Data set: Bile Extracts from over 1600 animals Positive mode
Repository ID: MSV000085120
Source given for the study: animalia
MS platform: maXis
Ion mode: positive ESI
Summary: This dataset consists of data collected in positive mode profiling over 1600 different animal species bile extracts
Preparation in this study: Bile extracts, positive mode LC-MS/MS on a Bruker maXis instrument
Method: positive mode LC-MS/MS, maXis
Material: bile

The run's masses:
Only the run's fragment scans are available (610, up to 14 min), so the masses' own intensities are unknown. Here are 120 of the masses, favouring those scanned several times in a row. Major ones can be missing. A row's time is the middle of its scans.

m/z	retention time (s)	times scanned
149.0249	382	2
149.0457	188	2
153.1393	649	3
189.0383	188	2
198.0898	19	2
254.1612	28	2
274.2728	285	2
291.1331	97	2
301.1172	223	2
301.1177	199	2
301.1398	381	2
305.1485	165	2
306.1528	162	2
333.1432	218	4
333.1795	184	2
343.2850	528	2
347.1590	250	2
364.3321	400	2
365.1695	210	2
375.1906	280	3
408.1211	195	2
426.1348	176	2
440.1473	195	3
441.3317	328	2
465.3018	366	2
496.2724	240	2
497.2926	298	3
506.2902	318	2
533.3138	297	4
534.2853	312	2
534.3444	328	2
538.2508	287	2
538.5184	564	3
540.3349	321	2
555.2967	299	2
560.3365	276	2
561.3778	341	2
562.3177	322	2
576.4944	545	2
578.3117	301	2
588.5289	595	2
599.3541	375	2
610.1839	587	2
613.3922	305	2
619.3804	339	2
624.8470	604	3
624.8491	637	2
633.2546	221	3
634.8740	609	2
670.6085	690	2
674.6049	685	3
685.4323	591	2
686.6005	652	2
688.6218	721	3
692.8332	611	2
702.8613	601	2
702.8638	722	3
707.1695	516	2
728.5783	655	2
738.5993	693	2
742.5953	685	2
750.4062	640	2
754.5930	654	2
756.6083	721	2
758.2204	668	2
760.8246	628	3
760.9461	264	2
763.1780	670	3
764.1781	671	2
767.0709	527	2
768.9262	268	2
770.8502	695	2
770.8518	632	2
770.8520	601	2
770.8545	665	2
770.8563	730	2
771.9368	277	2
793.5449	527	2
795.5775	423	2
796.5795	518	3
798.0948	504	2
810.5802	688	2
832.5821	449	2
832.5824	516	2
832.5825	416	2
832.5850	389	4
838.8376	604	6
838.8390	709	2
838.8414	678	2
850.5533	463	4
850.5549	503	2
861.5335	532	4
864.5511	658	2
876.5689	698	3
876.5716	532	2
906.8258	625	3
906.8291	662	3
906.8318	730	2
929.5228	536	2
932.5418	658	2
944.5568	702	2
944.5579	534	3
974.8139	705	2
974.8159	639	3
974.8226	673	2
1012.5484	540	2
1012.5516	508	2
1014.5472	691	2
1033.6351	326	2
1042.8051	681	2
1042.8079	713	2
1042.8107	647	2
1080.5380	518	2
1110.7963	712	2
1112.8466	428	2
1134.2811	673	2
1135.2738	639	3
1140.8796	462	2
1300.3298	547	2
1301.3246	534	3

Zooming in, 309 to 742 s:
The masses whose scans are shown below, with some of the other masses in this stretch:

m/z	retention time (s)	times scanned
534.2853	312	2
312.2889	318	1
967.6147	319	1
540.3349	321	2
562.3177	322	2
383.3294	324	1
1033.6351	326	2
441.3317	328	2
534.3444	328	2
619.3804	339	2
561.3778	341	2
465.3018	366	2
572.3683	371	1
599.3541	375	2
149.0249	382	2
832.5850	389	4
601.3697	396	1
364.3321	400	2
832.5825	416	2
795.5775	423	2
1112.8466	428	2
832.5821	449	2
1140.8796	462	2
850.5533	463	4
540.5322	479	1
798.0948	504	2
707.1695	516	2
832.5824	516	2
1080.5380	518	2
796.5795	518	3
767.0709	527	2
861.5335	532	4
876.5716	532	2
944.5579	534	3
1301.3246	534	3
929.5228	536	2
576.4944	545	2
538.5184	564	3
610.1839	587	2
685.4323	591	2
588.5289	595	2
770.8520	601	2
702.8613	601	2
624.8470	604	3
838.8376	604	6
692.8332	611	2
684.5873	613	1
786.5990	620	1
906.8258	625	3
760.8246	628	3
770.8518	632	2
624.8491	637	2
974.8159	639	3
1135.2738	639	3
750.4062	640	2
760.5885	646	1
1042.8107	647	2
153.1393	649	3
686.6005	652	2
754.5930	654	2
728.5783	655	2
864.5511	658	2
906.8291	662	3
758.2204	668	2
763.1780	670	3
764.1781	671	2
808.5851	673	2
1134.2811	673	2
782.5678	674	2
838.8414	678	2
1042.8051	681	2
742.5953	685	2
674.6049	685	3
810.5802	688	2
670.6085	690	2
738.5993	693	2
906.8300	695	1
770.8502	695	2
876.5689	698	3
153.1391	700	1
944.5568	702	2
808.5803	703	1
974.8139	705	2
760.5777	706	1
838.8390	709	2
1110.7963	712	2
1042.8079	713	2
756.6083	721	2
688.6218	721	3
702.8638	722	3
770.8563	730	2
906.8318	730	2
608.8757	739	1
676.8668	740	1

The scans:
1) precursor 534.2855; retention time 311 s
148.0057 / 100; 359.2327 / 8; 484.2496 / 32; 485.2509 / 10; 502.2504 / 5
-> Ion formula probably C27H45NNaO6S+. A better scan would help confirm this.
Peaks: 148.0057: C4H6NO3S+

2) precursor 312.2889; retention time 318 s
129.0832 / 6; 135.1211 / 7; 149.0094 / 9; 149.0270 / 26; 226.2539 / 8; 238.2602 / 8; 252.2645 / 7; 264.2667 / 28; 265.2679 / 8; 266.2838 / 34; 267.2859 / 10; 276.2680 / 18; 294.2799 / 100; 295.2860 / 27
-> Ion formula C19H38NO2+; adduct and structure open.
Peaks: 226.2539: C15H32N+ (C4H6O2 lost) | 264.2667: C18H34N+ (CH4O2 lost) | 266.2838: C18H36N+ (CH2O2 lost) | 276.2680: C19H34N+ (2 H2O lost) | 294.2799: C19H36NO+ (H2O lost)

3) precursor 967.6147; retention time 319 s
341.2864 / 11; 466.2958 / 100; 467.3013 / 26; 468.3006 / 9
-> Ion formula C52H91N2O10S2+; adduct and structure open. Class: Steroids and steroid derivatives.
Peaks: 341.2864: C21H41OS+

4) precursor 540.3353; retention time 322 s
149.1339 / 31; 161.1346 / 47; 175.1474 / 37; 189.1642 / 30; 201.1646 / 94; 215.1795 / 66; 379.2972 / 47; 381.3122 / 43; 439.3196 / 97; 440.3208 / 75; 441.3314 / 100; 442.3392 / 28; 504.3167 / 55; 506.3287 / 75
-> Ion formula C29H50NO6S+; adduct and structure open. Class: Steroids and steroid derivatives.
Peaks: 161.1346: C9H21S+ | 175.1474: C13H19+ | 189.1642: C14H21+ | 201.1646: C15H21+ | 215.1795: C16H23+ | 379.2972: C27H39O+ | 381.3122: C27H41O+ | 439.3196: C29H43O3+ | 440.3208: C25H46NO3S+ | 504.3167: C29H46NO4S+ (2 H2O lost)

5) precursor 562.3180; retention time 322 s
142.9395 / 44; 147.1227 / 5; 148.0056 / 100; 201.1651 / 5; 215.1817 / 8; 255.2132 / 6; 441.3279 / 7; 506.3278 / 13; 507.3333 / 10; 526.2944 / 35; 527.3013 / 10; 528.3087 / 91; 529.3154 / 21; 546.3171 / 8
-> Ion formula probably C29H49NNaO6S+. Class: Steroids and steroid derivatives. This ion alone may not settle the call.
Peaks: 142.9395: C2NaO4S+ | 148.0056: C4H6NO3S+ | 215.1817: C13H27S+ | 255.2132: C16H31S+

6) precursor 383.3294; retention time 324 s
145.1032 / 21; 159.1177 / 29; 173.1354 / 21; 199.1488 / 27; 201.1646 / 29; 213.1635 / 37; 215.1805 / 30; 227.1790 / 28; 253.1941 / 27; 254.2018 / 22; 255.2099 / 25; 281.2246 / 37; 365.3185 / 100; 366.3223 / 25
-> Ion C27H43O+, likely [M+H-2H2O]+ of C27H46O3; structure open. Class: Steroids and steroid derivatives.
Peaks: 159.1177: C12H15+ | 199.1488: C15H19+ | 201.1646: C15H21+ | 213.1635: C16H21+ | 215.1805: C16H23+ | 227.1790: C17H23+ | 253.1941: C19H25+ | 254.2018: C19H26+• | 255.2099: C19H27+ | 281.2246: C21H29+ | 365.3185: C27H41+ (H2O lost)
Possible structures for C27H46O3 [M+H-2H2O]+ (probability): CC(C)=CCCC(C)C1CCC2C3C(O)CC4CC(O)CCC4(C)C3CC(O)C12C, p=0.11 | not listed, p=0.89

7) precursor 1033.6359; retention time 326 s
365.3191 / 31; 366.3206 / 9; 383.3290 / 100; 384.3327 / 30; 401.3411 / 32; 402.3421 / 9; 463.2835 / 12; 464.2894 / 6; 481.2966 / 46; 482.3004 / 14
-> Ion formula probably C54H97O14S2+.
Peaks: 365.3191: C27H41+ | 383.3290: C27H43O+

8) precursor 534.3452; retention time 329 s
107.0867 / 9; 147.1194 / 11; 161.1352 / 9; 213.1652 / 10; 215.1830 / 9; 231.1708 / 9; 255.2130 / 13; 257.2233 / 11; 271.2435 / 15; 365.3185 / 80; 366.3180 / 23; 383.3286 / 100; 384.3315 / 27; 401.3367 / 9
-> Ion formula C27H52NO7S+; adduct and structure open. A better scan would help confirm this.

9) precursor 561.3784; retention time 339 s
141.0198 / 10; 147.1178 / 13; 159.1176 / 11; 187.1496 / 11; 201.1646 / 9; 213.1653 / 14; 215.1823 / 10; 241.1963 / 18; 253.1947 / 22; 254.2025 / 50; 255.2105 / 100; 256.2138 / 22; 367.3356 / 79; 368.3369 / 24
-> Ion formula probably C33H53O7+.
Peaks: 147.1178: C11H15+ | 159.1176: C12H15+ | 201.1646: C15H21+ | 241.1963: C18H25+ | 253.1947: C19H25+ | 254.2025: C19H26+• | 255.2105: C19H27+ | 367.3356: C27H43+
Possible structures for C33H52O7 [M+H]+ (probability): Vitamin D3 glucosiduronate, C=C1CCC(OC2OC(C(=O)O)C(O)C(O)C2O)CC1=CC=C1CCCC2(C)C1CCC2C(C)CCCC(C)C, p=0.30 | not listed, p=0.70

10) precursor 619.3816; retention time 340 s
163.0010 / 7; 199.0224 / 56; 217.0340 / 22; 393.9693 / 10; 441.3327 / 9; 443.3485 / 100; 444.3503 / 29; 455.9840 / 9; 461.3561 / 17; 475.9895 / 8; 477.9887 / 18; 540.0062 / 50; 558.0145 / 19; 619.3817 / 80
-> Ion formula probably C33H56NaO9+.
Peaks: 163.0010: C6H4NaO4+ | 217.0340: C8H9O7+ | 443.3485: C27H48NaO3+ | 461.3561: C27H50NaO4+ | 619.3817: C33H56NaO9+ (precursor)

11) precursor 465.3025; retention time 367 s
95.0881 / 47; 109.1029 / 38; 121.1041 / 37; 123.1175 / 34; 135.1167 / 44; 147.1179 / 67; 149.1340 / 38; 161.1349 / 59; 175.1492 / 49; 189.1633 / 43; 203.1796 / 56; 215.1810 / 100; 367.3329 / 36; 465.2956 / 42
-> Ion C27H45O4S+, likely [M+H-2H2O]+ of C27H48O6S; structure open. Class: Steroids and steroid derivatives.
Peaks: 123.1175: C9H15+ | 135.1167: C10H15+ | 161.1349: C9H21S+ | 175.1492: C13H19+ | 189.1633: C14H21+ | 203.1796: C15H23+ | 215.1810: C13H27S+ | 367.3329: C27H43+ (H2O4S lost)
Possible structures for C27H48O6S [M+H-2H2O]+ (probability): CC(C)C(CCC(C)C1CCC2C3C(O)CC4CC(O)CCC4(C)C3CCC12C)OS(=O)(=O)O, p=0.17 | CC(CCCC(C)C1CCC2C3C(O)CC4CC(O)CCC4(C)C3CCC12C)COS(=O)(=O)O (in silico), p=0.08 | not listed, p=0.75

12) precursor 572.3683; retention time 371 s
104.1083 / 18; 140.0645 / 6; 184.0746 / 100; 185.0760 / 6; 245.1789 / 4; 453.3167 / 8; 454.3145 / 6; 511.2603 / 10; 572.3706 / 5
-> LPC 22:4, C30H54NO7P, [M+H]+; lysophosphatidylcholine by its class-specific fragments. The chain is known only by its carbons and double bonds.

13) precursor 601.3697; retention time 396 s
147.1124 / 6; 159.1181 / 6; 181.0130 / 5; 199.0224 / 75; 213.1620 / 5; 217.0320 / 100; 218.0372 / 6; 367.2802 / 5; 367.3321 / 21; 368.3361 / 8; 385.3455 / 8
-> Ion C33H54NaO8+, likely [M+Na]+ of C33H54O8; structure open. Class: Steroids and steroid derivatives.
Peaks: 181.0130: C8H5O5+ | 217.0320: C6H10NaO7+ | 367.2802: C20H40NaO4+

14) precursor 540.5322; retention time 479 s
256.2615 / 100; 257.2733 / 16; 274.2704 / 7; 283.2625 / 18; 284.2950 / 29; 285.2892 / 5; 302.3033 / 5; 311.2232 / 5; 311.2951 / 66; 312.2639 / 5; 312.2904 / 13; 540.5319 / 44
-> Ion formula C34H70NO3+; adduct and structure open.
Peaks: 256.2615: C16H34NO+ | 283.2625: C18H35O2+ | 284.2950: C18H38NO+ | 302.3033: C18H40NO2+ | 311.2951: C20H39O2+ | 312.2904: C19H38NO2+ | 540.5319: C34H70NO3+ (precursor)

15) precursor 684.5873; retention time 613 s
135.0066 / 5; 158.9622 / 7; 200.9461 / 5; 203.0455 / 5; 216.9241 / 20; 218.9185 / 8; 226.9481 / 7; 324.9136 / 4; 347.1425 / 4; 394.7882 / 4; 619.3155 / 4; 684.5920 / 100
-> Likely siloxane background ion. A better scan would help confirm this.

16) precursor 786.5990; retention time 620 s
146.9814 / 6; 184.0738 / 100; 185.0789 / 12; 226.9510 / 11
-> Ion formula probably C44H85NO8P+. A better scan would help confirm this.
Peaks: 184.0738: C5H15NO4P+

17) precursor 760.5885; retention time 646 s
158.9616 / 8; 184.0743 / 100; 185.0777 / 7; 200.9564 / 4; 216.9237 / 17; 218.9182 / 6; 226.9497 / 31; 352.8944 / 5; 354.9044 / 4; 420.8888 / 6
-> A weak lead: PC 34:1, C42H82NO8P, [M+H]+. A better scan would help confirm this.

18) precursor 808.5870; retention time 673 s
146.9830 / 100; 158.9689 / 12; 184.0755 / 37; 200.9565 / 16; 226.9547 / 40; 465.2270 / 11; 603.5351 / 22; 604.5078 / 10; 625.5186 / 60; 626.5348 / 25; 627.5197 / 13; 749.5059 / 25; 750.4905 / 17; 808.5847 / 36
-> Ion formula probably C46H83NO8P+. Class: Glycerophospholipids.
Peaks: 146.9830: C4H4O4P+ | 158.9689: CH4O7P+ | 184.0755: C12H10NO+ | 465.2270: C24H36NO6P+• | 603.5351: C39H71O4+ | 604.5078: C34H71NO5P+ | 749.5059: C43H74O8P+ (C3H9N lost) | 808.5847: C46H83NO8P+ (precursor)

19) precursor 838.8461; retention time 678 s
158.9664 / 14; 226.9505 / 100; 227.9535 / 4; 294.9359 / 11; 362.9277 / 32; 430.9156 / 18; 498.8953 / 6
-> Likely salt cluster ion: C12H8O20F6Na11+.

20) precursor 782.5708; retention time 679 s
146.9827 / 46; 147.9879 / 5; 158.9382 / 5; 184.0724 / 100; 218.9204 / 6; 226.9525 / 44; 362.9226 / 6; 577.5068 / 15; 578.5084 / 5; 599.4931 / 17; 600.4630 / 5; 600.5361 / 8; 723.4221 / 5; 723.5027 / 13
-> A weak lead: PC 36:4, C44H80NO8P, [M+H]+.
Peaks: 146.9827: C4H4O4P+ | 184.0724: C5H15NO4P+ | 600.5361: C39H70NO3+

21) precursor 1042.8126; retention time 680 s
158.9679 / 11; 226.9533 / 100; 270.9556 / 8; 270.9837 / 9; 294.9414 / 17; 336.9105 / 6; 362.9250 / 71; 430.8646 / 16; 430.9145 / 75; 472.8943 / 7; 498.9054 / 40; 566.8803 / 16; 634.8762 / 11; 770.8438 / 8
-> Likely salt cluster ion: C15H11O26F6Na14+.

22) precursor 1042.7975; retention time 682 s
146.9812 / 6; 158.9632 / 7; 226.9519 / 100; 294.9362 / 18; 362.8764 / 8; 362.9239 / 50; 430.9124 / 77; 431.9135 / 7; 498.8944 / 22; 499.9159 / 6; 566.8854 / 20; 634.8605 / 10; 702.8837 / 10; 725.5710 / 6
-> Likely salt cluster ion.

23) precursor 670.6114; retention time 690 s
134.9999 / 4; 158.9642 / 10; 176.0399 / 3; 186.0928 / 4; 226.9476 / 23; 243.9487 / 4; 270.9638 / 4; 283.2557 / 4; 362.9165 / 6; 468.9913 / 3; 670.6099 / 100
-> Likely inorganic or metal-containing ion. A better scan would help confirm this.

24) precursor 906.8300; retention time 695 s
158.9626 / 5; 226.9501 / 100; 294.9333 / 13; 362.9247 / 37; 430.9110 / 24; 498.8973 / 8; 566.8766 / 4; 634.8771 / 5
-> Likely salt cluster ion. A better scan would help confirm this.

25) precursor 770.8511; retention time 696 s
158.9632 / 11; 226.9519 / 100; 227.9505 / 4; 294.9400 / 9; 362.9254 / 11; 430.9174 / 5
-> Likely salt cluster ion.

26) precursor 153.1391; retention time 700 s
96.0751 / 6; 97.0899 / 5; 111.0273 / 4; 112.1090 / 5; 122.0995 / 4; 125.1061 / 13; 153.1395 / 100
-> Ion formula probably C9H17N2+.

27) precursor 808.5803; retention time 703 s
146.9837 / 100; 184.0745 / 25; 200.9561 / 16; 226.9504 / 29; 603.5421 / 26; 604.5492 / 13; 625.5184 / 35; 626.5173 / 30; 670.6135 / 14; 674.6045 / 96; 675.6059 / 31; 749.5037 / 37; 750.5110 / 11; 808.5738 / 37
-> A weak lead: PC 36:2, C44H84NO8P, [M+Na]+.
Peaks: 146.9837: C4H4O4P+ | 200.9561: C4H3NaO6P+ | 749.5037: C41H75NaO8P+ (C3H9N lost) | 750.5110: C41H76NaO8P+• | 808.5738: C44H84NNaO8P+ (precursor)

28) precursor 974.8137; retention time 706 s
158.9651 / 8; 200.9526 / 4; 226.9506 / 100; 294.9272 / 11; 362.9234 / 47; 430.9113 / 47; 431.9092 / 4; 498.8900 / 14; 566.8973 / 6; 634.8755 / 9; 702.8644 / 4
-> Likely salt cluster ion.

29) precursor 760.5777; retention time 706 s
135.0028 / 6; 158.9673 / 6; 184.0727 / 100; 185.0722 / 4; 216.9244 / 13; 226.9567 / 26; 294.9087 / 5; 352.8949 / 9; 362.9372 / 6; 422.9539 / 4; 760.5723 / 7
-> Ion C42H83NO8P+, likely [M+H]+ of C42H82NO8P; structure open. A better scan would help confirm this.
Peaks: 184.0727: C5H15NO4P+

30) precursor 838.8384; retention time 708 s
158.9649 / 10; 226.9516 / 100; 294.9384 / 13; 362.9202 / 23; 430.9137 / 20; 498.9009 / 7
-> Likely salt cluster ion.

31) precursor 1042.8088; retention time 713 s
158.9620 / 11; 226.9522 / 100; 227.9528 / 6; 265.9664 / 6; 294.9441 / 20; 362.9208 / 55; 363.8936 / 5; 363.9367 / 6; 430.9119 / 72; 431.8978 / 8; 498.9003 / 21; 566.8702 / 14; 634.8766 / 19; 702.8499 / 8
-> Likely salt cluster ion: C15H11O26F6Na14+.

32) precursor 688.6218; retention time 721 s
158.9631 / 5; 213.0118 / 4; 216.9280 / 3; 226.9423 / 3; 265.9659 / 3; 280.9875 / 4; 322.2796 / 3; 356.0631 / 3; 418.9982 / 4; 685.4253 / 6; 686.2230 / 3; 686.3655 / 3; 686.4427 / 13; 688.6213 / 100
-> Ion formula probably C42H83NNaO4+. This ion alone may not settle the call.

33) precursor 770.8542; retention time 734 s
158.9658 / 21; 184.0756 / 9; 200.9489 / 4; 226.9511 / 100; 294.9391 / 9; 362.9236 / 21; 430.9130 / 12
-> Likely salt cluster ion. A better scan would help confirm this.

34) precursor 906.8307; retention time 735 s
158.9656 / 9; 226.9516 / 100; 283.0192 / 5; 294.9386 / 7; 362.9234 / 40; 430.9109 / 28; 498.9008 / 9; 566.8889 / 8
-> Likely salt cluster ion. A better scan would help confirm this.

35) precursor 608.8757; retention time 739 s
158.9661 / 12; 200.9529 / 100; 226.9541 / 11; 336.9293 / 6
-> Likely inorganic or metal-containing ion.

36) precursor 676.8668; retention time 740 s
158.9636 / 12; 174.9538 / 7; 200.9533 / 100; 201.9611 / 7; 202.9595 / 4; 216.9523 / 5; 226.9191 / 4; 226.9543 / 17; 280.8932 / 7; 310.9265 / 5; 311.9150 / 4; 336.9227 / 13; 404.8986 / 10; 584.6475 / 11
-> Likely inorganic or metal-containing ion.

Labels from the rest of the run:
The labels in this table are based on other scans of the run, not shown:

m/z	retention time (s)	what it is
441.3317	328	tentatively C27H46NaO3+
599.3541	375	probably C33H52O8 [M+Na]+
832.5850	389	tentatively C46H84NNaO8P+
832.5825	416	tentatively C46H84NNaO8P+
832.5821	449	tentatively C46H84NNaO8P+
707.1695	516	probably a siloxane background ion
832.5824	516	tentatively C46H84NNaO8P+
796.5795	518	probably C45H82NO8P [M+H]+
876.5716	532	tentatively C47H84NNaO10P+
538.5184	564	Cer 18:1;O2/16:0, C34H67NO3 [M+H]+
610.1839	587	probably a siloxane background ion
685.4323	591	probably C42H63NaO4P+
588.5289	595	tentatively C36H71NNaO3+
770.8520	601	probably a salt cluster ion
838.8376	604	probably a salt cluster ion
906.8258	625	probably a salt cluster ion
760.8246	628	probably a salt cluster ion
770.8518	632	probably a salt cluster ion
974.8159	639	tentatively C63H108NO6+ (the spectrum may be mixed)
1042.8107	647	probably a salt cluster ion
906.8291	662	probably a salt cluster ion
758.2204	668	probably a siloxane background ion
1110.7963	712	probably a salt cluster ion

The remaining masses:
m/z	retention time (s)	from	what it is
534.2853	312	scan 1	tentatively C27H45NNaO6S+
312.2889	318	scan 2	C19H38NO2+
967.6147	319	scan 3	C52H91N2O10S2+
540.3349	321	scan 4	C29H50NO6S+
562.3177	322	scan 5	tentatively C29H49NNaO6S+
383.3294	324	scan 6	probably C27H46O3 [M+H-2H2O]+
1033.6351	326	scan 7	tentatively C54H97O14S2+
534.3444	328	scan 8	probably C27H52NO7S+
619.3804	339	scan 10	tentatively C33H56NaO9+
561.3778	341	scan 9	tentatively C33H53O7+
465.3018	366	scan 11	probably C27H48O6S [M+H-2H2O]+
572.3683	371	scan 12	LPC 22:4, C30H54NO7P [M+H]+
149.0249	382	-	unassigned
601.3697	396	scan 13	probably C33H54O8 [M+Na]+
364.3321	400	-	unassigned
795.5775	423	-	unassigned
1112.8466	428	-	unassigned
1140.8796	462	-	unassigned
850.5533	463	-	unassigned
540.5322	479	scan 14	C34H70NO3+
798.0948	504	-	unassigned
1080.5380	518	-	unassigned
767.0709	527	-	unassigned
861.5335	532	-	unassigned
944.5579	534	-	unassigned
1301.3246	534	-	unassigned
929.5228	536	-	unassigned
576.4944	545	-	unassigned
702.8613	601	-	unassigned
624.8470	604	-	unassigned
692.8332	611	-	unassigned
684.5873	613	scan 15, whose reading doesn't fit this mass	unassigned
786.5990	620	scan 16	tentatively C44H85NO8P+
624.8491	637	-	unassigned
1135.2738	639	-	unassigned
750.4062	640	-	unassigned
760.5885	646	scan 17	tentatively PC 34:1, C42H82NO8P [M+H]+
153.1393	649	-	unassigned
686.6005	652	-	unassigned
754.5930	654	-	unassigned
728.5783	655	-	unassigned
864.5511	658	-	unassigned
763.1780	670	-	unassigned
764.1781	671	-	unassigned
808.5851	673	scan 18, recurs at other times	tentatively C46H83NO8P+ (perhaps background, or a peak's tail)
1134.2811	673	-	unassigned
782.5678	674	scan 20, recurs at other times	tentatively PC 36:4, C44H80NO8P [M+H]+ (perhaps background, or a peak's tail)
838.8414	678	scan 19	probably a salt cluster ion
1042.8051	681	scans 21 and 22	probably a salt cluster ion
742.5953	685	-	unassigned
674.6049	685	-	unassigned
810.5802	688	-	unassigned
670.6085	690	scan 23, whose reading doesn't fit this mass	unassigned
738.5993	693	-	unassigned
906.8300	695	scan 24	probably a salt cluster ion
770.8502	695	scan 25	probably a salt cluster ion
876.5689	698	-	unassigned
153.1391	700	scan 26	tentatively C9H17N2+
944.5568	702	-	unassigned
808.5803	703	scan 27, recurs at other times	tentatively PC 36:2, C44H84NO8P [M+Na]+ (perhaps background, or a peak's tail)
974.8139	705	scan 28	probably a salt cluster ion
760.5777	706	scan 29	probably C42H82NO8P [M+H]+
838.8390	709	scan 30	probably a salt cluster ion
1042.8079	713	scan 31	probably a salt cluster ion
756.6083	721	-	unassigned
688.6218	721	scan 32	tentatively C42H83NNaO4+
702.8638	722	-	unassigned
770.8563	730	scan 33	probably a salt cluster ion
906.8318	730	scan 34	probably a salt cluster ion
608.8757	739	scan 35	probably an inorganic or metal-containing ion
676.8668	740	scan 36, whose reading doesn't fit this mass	unassigned